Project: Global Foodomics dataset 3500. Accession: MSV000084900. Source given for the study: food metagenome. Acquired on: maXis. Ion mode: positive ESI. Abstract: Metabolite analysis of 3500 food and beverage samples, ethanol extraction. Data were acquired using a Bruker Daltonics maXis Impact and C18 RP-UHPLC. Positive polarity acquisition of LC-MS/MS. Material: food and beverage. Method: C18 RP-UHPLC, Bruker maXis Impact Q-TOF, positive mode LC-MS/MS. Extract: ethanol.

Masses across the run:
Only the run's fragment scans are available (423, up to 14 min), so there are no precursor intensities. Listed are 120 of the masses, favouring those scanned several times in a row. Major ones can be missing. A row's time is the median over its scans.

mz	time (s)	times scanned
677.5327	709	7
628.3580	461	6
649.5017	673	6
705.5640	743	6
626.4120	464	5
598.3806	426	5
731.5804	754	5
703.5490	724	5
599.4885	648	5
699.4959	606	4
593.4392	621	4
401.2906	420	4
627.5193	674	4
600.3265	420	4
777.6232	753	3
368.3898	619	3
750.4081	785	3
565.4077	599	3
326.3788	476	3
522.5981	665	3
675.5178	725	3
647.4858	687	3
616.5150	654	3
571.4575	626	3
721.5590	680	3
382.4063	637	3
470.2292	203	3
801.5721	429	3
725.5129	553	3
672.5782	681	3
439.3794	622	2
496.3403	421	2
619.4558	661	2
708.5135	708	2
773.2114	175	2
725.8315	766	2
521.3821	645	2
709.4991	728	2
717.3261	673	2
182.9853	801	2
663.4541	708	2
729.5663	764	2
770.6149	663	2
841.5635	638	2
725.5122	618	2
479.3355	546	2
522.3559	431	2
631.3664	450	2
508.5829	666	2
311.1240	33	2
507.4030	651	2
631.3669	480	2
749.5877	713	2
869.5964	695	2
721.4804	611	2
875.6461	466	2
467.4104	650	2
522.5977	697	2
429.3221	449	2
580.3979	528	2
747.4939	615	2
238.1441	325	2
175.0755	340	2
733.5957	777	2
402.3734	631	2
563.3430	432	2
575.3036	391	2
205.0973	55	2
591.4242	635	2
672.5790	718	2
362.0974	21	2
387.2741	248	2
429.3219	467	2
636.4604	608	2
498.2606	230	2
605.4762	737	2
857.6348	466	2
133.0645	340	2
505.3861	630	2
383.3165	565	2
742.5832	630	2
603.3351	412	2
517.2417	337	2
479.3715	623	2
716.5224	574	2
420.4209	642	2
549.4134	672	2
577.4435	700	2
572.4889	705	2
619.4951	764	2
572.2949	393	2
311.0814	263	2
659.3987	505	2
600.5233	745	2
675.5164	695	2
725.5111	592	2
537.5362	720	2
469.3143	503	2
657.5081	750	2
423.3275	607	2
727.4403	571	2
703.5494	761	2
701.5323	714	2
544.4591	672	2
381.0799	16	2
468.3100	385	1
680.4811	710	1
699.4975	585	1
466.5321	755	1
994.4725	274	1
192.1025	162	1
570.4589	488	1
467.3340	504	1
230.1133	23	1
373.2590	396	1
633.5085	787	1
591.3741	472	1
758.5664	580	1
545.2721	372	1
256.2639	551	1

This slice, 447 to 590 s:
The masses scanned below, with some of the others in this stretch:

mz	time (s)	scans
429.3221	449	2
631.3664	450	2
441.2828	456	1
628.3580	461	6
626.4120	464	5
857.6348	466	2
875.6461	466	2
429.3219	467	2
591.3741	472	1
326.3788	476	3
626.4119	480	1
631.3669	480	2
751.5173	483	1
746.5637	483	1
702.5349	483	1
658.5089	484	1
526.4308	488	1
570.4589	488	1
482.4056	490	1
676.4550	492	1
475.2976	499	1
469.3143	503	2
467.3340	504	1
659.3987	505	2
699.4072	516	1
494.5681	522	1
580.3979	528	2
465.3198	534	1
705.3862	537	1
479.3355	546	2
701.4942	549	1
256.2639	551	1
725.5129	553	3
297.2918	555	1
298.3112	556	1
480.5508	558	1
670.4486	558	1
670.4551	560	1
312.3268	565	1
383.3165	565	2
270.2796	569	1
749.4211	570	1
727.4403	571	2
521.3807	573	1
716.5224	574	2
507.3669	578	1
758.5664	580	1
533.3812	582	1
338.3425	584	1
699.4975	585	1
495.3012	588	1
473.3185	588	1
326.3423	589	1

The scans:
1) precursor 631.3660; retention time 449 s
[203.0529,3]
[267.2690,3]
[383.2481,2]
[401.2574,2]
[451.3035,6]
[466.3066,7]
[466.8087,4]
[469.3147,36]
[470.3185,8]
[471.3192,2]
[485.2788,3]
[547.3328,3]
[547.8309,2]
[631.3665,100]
Likely formula C30H56O12 ([M+Na]+, ion C30H56NaO12+).
Assigned peaks: 203.0529 C6H12NaO6+; 451.3035 C24H44NaO6+; 631.3665 precursor

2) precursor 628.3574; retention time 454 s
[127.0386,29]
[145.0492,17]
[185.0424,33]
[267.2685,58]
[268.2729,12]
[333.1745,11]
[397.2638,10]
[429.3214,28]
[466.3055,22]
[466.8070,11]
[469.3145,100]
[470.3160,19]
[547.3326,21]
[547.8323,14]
Fragments with one fitting formula: 127.0386 C6H7O3+.

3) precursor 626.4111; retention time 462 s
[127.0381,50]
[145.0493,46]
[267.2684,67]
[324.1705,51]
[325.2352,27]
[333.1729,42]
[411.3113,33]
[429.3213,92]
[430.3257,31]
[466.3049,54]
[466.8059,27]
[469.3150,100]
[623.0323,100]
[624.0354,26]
Composition C30H60NO12+; not identified further.

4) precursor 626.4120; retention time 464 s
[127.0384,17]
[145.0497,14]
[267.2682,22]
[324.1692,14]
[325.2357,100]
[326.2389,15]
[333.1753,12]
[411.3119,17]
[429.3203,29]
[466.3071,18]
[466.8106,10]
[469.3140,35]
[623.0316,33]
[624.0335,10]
Likely formula C30H56O12 ([M+NH4]+, ion C30H60NO12+).
Assigned peaks: 127.0384 C6H7O3+; 145.0497 C6H9O4+; 267.2682 C18H35O+; 325.2357 C19H33O4+; 429.3203 C24H45O6+

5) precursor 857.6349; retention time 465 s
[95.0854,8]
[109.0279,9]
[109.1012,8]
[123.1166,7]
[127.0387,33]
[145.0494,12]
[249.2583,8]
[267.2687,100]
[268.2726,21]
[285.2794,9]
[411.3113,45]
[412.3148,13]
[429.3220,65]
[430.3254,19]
Ion formula probably C48H89O12+.
Assigned peaks: 95.0854 C7H11+; 109.0279 C6H5O2+; 109.1012 C8H13+; 123.1166 C9H15+; 127.0387 C6H7O3+; 145.0494 C6H9O4+; 249.2583 C18H33+; 267.2687 C18H35O+; 285.2794 C18H37O2+; 411.3113 C24H43O5+; 429.3220 C24H45O6+

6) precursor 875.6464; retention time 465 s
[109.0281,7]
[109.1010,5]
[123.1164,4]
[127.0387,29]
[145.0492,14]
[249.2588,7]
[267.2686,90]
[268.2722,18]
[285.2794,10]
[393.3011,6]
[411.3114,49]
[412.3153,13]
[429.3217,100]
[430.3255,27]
Likely formula C48H90O13 ([M+H]+, ion C48H91O13+). Likely class: Saccharolipids.
Chance of each structure for C48H90O13 [M+H]+: CCCCCCCCCCCCCCCCCC(=O)OCC1OC(OC2OC(COC(=O)CCCCCCCCCCCCCCCCC)C(O)C(O)C2O)C(O)C(O)C1O: 0.12; CCCCCCCCCCCCCCCCCC(=O)OCC1OC(OC2(COC(=O)CCCCCCCCCCCCCCCCC)OC(CO)C(O)C2O)C(O)C(O)C1O: 0.07; CCCCCCCCC(CCCCCCCC)C(=O)OCC1OC(OC2OC(COC(=O)C(CCCCCCCC)CCCCCCCC)C(O)C(O)C2O)C(O)C(O)C1O: 0.06; none of these: 0.75
Assigned peaks: 109.0281 C6H5O2+; 109.1010 C8H13+; 123.1164 C9H15+; 127.0387 C6H7O3+; 145.0492 C6H9O4+; 267.2686 C18H35O+; 285.2794 C18H37O2+; 411.3114 C24H43O5+; 429.3217 C24H45O6+

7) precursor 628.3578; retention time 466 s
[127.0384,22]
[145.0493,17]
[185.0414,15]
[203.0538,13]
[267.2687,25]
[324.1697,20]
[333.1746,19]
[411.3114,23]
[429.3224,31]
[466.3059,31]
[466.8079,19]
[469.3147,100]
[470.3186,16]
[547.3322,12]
Fragments with one fitting formula: 145.0493 C6H9O4+.

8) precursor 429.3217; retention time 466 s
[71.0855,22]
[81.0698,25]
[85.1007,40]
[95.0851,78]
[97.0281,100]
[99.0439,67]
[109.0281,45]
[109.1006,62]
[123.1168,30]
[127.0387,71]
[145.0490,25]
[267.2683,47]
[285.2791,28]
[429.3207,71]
Composition C24H45O6+; not identified further.
Assigned peaks: 71.0855 C5H11+; 81.0698 C6H9+; 85.1007 C6H13+; 95.0851 C7H11+; 97.0281 C5H5O2+; 99.0439 C5H7O2+; 109.0281 C6H5O2+; 109.1006 C8H13+; 123.1168 C9H15+; 127.0387 C6H7O3+; 145.0490 C6H9O4+; 267.2683 C18H35O+; 285.2791 C18H37O2+; 429.3207 precursor

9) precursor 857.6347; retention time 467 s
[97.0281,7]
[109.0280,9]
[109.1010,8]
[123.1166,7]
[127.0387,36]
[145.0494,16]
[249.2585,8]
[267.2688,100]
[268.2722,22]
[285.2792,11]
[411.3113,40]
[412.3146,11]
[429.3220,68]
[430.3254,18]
Comes out with scan 6, and together they fit one molecule, C48H90O13, as [M+H]+ there and [M+H-H2O]+ here. The ion is then C48H89O12+.
Assigned peaks: 97.0281 C5H5O2+; 109.0280 C6H5O2+; 109.1010 C8H13+; 123.1166 C9H15+; 127.0387 C6H7O3+; 145.0494 C6H9O4+; 267.2688 C18H35O+; 285.2792 C18H37O2+; 411.3113 C24H43O5+; 429.3220 C24H45O6+

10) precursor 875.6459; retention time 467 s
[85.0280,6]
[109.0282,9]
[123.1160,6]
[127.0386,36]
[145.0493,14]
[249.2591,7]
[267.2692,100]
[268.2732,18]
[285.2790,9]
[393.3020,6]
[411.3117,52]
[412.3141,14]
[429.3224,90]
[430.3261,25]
Composition C48H91O13+; not identified further.

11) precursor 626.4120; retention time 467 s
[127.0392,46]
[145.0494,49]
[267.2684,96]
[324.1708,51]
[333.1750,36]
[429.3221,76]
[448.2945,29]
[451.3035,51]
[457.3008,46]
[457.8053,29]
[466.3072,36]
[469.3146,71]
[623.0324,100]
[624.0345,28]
Composition C30H60NO12+; not identified further.

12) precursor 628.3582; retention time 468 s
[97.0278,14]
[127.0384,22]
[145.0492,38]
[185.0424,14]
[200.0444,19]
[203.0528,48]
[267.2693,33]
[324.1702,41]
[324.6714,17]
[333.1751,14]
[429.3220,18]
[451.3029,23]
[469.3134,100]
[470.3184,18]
Fragments with one fitting formula: 127.0384 C6H7O3+. Formula candidates: C30H56NNaO9P+ 0.35.

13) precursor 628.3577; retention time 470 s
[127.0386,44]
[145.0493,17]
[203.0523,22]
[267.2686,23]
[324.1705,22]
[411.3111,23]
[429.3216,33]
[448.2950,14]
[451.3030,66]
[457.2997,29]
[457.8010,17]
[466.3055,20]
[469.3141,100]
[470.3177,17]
Fragments with one fitting formula: 145.0493 C6H9O4+, 127.0386 C6H7O3+.

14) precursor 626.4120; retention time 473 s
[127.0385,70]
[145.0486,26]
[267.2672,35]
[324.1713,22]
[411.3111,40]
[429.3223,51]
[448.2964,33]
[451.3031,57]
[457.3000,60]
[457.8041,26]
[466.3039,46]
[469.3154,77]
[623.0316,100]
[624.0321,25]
Composition C30H60NO12+; not identified further.

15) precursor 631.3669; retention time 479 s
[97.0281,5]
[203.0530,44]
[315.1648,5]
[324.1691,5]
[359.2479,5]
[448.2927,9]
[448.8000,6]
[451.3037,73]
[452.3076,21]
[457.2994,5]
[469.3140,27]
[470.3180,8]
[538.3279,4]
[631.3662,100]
Likely formula C30H56O12 ([M+Na]+, ion C30H56NaO12+).
Chance of each structure for C30H56O12 [M+Na]+: CCCCCCCCCCCCCCCCCC(=O)OCC1(OC2OC(CO)C(O)C(O)C2O)OC(CO)C(O)C1O: 0.06; CCCCCCCCCCCCCCCCCC(=O)OCC1OC(OC2(CO)OC(CO)C(O)C2O)C(O)C(O)C1O: 0.05; CCCCCCCCCCCCCCCCCC(=O)OCC1OC(OC2OC(CO)C(O)C(O)C2O)C(O)C(O)C1O: 0.05; CCCCCCCCCCCCCCCCCC(=O)OC1C(O)C(CO)OC1(CO)OC1OC(CO)C(O)C(O)C1O: 0.04; none of these: 0.80
Assigned peaks: 97.0281 C5H5O2+; 203.0530 C6H12NaO6+; 315.1648 C12H27O9+; 451.3037 C24H44NaO6+; 457.2994 C21H45O10+; 469.3140 C24H46NaO7+; 631.3662 precursor

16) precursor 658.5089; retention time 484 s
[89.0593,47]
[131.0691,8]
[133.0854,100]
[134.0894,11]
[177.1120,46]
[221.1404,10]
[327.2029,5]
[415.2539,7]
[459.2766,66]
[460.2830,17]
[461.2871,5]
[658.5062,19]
Likely formula C33H68O11 ([M+NH4]+, ion C33H72NO11+).
Chance of each structure for C33H68O11 [M+NH4]+: CCCCCCCCCCCC(C)OCCOCCOCCOCCOCCOCCOCCOCCOCCOCCO: 0.13; C13-Alcohol-10-ethoxylate, CCCCCCCCCCCCCOCCOCCOCCOCCOCCOCCOCCOCCOCCOCCO: 0.11; none of these: 0.76
Assigned peaks: 89.0593 C4H9O2+; 131.0691 C6H11O3+; 133.0854 C6H13O3+; 177.1120 C8H17O4+; 415.2539 C18H39O10+; 658.5062 precursor

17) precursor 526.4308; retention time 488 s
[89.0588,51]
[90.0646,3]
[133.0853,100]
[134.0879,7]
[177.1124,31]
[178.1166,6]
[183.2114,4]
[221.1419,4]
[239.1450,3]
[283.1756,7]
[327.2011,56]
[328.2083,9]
Likely formula C27H56O8 ([M+NH4]+, ion C27H60NO8+). Likely class: Organooxygen compounds.
Chance of each structure for C27H56O8 [M+NH4]+: CCCCCCCCCCCCCOCCOCCOCCOCCOCCOCCOCCO: 0.19; CCCCCCCCCCCC(C)OCCOCCOCCOCCOCCOCCOCCO (in silico): 0.10; none of these: 0.71
Assigned peaks: 283.1756 C12H27O7+; 327.2011 C14H31O8+

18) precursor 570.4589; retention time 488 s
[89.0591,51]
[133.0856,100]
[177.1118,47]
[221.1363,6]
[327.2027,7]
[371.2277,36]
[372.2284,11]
Likely formula C29H60O9 ([M+NH4]+, ion C29H64NO9+). Likely class: Organooxygen compounds.
Chance of each structure for C29H60O9 [M+NH4]+: CCCCCCCCCCCC(C)OCCOCCOCCOCCOCCOCCOCCOCCO: 0.26; CCCCCCCCCCCCCOCCOCCOCCOCCOCCOCCOCCOCCO: 0.14; CCCCCCCCCCC(CC)OCCOCCOCCOCCOCCOCCOCCOCCO (in silico): 0.04; CCCCCCC(CCCCCC)OCCOCCOCCOCCOCCOCCOCCOCCO (in silico): 0.03; none of these: 0.53
Assigned peaks: 89.0591 C4H9O2+; 133.0856 C6H13O3+; 177.1118 C8H17O4+; 371.2277 C16H35O9+

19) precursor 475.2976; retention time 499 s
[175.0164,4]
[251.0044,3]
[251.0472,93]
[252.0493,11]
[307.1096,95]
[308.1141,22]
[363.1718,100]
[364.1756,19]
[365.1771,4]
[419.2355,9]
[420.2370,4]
Likely formula C28H43O4P ([M+H]+, ion C28H44O4P+). Likely class: Organic phosphoric acids and derivatives.
Assigned peaks: 251.0472 C12H12O4P+; 307.1096 C16H20O4P+; 363.1718 C20H28O4P+; 419.2355 C24H36O4P+

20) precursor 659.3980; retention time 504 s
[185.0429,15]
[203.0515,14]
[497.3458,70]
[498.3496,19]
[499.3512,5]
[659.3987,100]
Likely formula C32H60O12 ([M+Na]+, ion C32H60NaO12+).
Chance of each structure for C32H60O12 [M+Na]+: CCCCCCCCCCCCCCCCCCCC(=O)OCC1(OC2OC(CO)C(O)C(O)C2O)OC(CO)C(O)C1O: 0.04; CCCCCCCCCCCCCCCCCCCC(=O)OCC1OC(OC2(CO)OC(CO)C(O)C2O)C(O)C(O)C1O: 0.03; CCCCCCCCCCCCCCCCCCCC(=O)OCC1OC(OC2OC(CO)C(O)C(O)C2O)C(O)C(O)C1O (in silico): 0.03; none of these: 0.90
Assigned peaks: 203.0515 C6H12NaO6+; 659.3987 precursor

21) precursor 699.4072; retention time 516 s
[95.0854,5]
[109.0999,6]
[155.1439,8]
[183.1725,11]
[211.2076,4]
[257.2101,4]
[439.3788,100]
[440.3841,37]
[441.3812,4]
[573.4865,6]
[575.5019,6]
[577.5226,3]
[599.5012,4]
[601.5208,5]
Likely formula C33H63O13P ([M+H]+, ion C33H64O13P+).
Assigned peaks: 95.0854 C7H11+; 439.3788 C27H51O4+

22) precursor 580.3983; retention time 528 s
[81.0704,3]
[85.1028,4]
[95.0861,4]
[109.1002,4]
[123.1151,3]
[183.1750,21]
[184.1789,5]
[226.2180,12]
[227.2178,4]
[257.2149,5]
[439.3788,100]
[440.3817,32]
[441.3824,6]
[M+H]+ of PE 24:0, C29H58NO8P (rule-based lipid annotation).
Assigned peaks: 109.1002 C8H13+; 183.1750 C12H23O+; 439.3788 C27H51O4+

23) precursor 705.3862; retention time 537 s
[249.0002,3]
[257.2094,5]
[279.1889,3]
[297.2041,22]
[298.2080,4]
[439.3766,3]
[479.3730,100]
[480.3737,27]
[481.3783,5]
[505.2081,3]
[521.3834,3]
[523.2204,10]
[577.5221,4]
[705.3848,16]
Tentatively the lipid SQDG 24:0 (C33H62O12S, [M+Na]+).
Assigned peaks: 297.2041 C15H30NaO4+; 479.3730 C29H51O5+; 523.2204 C23H39O11S+; 705.3848 precursor

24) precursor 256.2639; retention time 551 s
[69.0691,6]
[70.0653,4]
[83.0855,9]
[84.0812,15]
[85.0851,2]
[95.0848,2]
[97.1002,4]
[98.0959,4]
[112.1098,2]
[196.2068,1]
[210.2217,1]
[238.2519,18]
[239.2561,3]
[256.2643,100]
Likely formula C16H33NO ([M+H]+, ion C16H34NO+).
Assigned peaks: 69.0691 C5H9+; 70.0653 C4H8N+; 83.0855 C6H11+; 84.0812 C5H10N+; 95.0848 C7H11+; 97.1002 C7H13+; 98.0959 C6H12N+; 210.2217 C14H28N+; 238.2519 C16H32N+; 256.2643 precursor

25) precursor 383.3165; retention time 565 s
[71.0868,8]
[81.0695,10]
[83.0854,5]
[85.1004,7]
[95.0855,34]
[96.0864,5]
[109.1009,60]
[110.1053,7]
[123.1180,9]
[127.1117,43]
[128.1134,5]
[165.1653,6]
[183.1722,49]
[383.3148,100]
Ion formula probably C23H43O4+.
Assigned peaks: 81.0695 C6H9+; 83.0854 C6H11+; 85.1004 C6H13+; 95.0855 C7H11+; 109.1009 C8H13+; 127.1117 C8H15O+; 383.3148 precursor

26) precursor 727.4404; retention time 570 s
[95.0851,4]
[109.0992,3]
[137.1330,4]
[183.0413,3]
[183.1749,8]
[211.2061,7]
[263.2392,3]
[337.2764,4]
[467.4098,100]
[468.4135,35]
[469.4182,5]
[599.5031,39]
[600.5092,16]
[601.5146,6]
Likely formula C35H67O13P ([M+H]+, ion C35H68O13P+).
Assigned peaks: 183.1749 C12H23O+; 211.2061 C14H27O+; 467.4098 C29H55O4+

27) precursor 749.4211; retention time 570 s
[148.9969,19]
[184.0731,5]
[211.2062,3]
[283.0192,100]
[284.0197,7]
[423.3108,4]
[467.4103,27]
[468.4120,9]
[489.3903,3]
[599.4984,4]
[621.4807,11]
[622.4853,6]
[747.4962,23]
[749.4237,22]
Elutes with scan 26, and together they fit one molecule, C35H67O13P, as [M+H]+ there and [M+Na]+ here. The ion is then C35H67NaO13P+.
Assigned peaks: 148.9969 C2H7NaO4P+; 283.0192 C6H13NaO9P+; 467.4103 C29H55O4+; 749.4237 precursor

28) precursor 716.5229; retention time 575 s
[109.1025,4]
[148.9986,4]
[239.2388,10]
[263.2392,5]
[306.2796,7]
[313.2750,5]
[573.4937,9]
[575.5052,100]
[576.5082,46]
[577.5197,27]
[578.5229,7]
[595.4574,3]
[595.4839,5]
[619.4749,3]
PE 34:2, C39H74NO8P, [M+H]+; phosphatidylethanolamine by its class-specific fragments.
Assigned peaks: 306.2796 C20H36NO+; 577.5197 C37H69O4+; 595.4839 C36H68O4P+

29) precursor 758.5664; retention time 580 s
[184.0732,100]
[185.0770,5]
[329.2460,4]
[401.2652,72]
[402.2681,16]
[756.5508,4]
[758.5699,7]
PC 34:2, C42H80NO8P, [M+H]+; phosphatidylcholine by its class-specific fragments.
Assigned peaks: 184.0732 C5H15NO4P+; 401.2652 C18H42O7P+; 758.5699 precursor

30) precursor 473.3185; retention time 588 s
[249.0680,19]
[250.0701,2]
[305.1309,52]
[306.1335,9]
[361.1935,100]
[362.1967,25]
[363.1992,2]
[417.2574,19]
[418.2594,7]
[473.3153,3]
Likely formula C29H45O3P ([M+H]+, ion C29H46O3P+). Likely class: Benzene and substituted derivatives.
Chance of each structure for C29H45O3P [M+H]+: CC(C)(C)c1ccc(OP(C)(=O)Oc2ccc(C(C)(C)C)cc2C(C)(C)C)c(C(C)(C)C)c1: 0.25; bis(2,4-ditert-butylphenyl) methyl phosphite, COP(Oc1ccc(C(C)(C)C)cc1C(C)(C)C)Oc1ccc(C(C)(C)C)cc1C(C)(C)C: 0.14; Cc1cc(C(C)(C)C)c(OP(O)Oc2ccc(C(C)(C)C)cc2C(C)(C)C)c(C(C)(C)C)c1: 0.11; none of these: 0.50
Assigned peaks: 249.0680 C13H14O3P+; 361.1935 C21H30O3P+; 473.3153 precursor

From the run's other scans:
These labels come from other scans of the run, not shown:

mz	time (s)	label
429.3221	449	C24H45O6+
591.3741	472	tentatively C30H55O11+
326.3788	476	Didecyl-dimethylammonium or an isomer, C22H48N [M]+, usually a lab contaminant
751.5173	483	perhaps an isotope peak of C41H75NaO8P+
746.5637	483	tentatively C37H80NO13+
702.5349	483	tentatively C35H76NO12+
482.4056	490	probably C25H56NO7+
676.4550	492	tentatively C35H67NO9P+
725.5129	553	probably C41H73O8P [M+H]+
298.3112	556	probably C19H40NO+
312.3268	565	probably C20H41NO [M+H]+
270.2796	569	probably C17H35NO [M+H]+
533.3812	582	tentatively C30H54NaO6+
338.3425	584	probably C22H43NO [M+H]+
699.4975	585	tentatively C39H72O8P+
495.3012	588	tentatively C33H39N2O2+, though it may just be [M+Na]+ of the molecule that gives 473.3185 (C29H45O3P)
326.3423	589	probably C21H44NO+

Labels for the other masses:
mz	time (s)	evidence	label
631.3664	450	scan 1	probably C30H56O12 [M+Na]+
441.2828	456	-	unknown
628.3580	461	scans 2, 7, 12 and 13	unknown
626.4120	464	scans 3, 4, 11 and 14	probably C30H56O12 [M+NH4]+
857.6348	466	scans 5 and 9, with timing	probably [M+H-H2O]+ of the molecule that gives 875.6461 (C48H90O13)
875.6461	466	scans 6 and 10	probably C48H90O13 [M+H]+
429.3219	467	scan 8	C24H45O6+
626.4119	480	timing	probably [M+NH4]+ of the molecule that gives 631.3669 (C30H56O12)
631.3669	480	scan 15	probably C30H56O12 [M+Na]+
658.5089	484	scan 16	probably C33H68O11 [M+NH4]+
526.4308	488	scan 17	probably C27H56O8 [M+NH4]+
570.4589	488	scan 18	probably C29H60O9 [M+NH4]+
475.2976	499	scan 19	probably C28H43O4P [M+H]+
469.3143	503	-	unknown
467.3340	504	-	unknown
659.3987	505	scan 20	probably C32H60O12 [M+Na]+
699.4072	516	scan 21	probably C33H63O13P [M+H]+
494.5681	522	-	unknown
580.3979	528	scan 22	PE 24:0, C29H58NO8P [M+H]+
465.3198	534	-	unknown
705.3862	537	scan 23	tentatively SQDG 24:0, C33H62O12S [M+Na]+
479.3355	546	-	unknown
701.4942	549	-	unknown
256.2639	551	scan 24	probably C16H33NO [M+H]+
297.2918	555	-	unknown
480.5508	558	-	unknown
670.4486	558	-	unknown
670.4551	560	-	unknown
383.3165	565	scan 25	tentatively C23H43O4+
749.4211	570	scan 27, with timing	probably [M+Na]+ of the molecule that gives 727.4403 (C35H67O13P)
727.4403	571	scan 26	probably C35H67O13P [M+H]+
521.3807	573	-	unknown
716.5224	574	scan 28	PE 34:2, C39H74NO8P [M+H]+
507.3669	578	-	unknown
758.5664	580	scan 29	PC 34:2, C42H80NO8P [M+H]+
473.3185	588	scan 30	probably C29H45O3P [M+H]+

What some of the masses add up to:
- At 466 s, 2 masses probably come from one molecule, C48H90O13: 875.6461 [M+H]+ and 857.6348 [M+H-H2O]+.
- At 480 s, 2 masses probably come from one molecule, C30H56O12: 631.3669 [M+Na]+ and 626.4119 [M+NH4]+.
- At 571 s, 2 masses probably come from one molecule, C35H67O13P: 727.4403 [M+H]+ and 749.4211 [M+Na]+.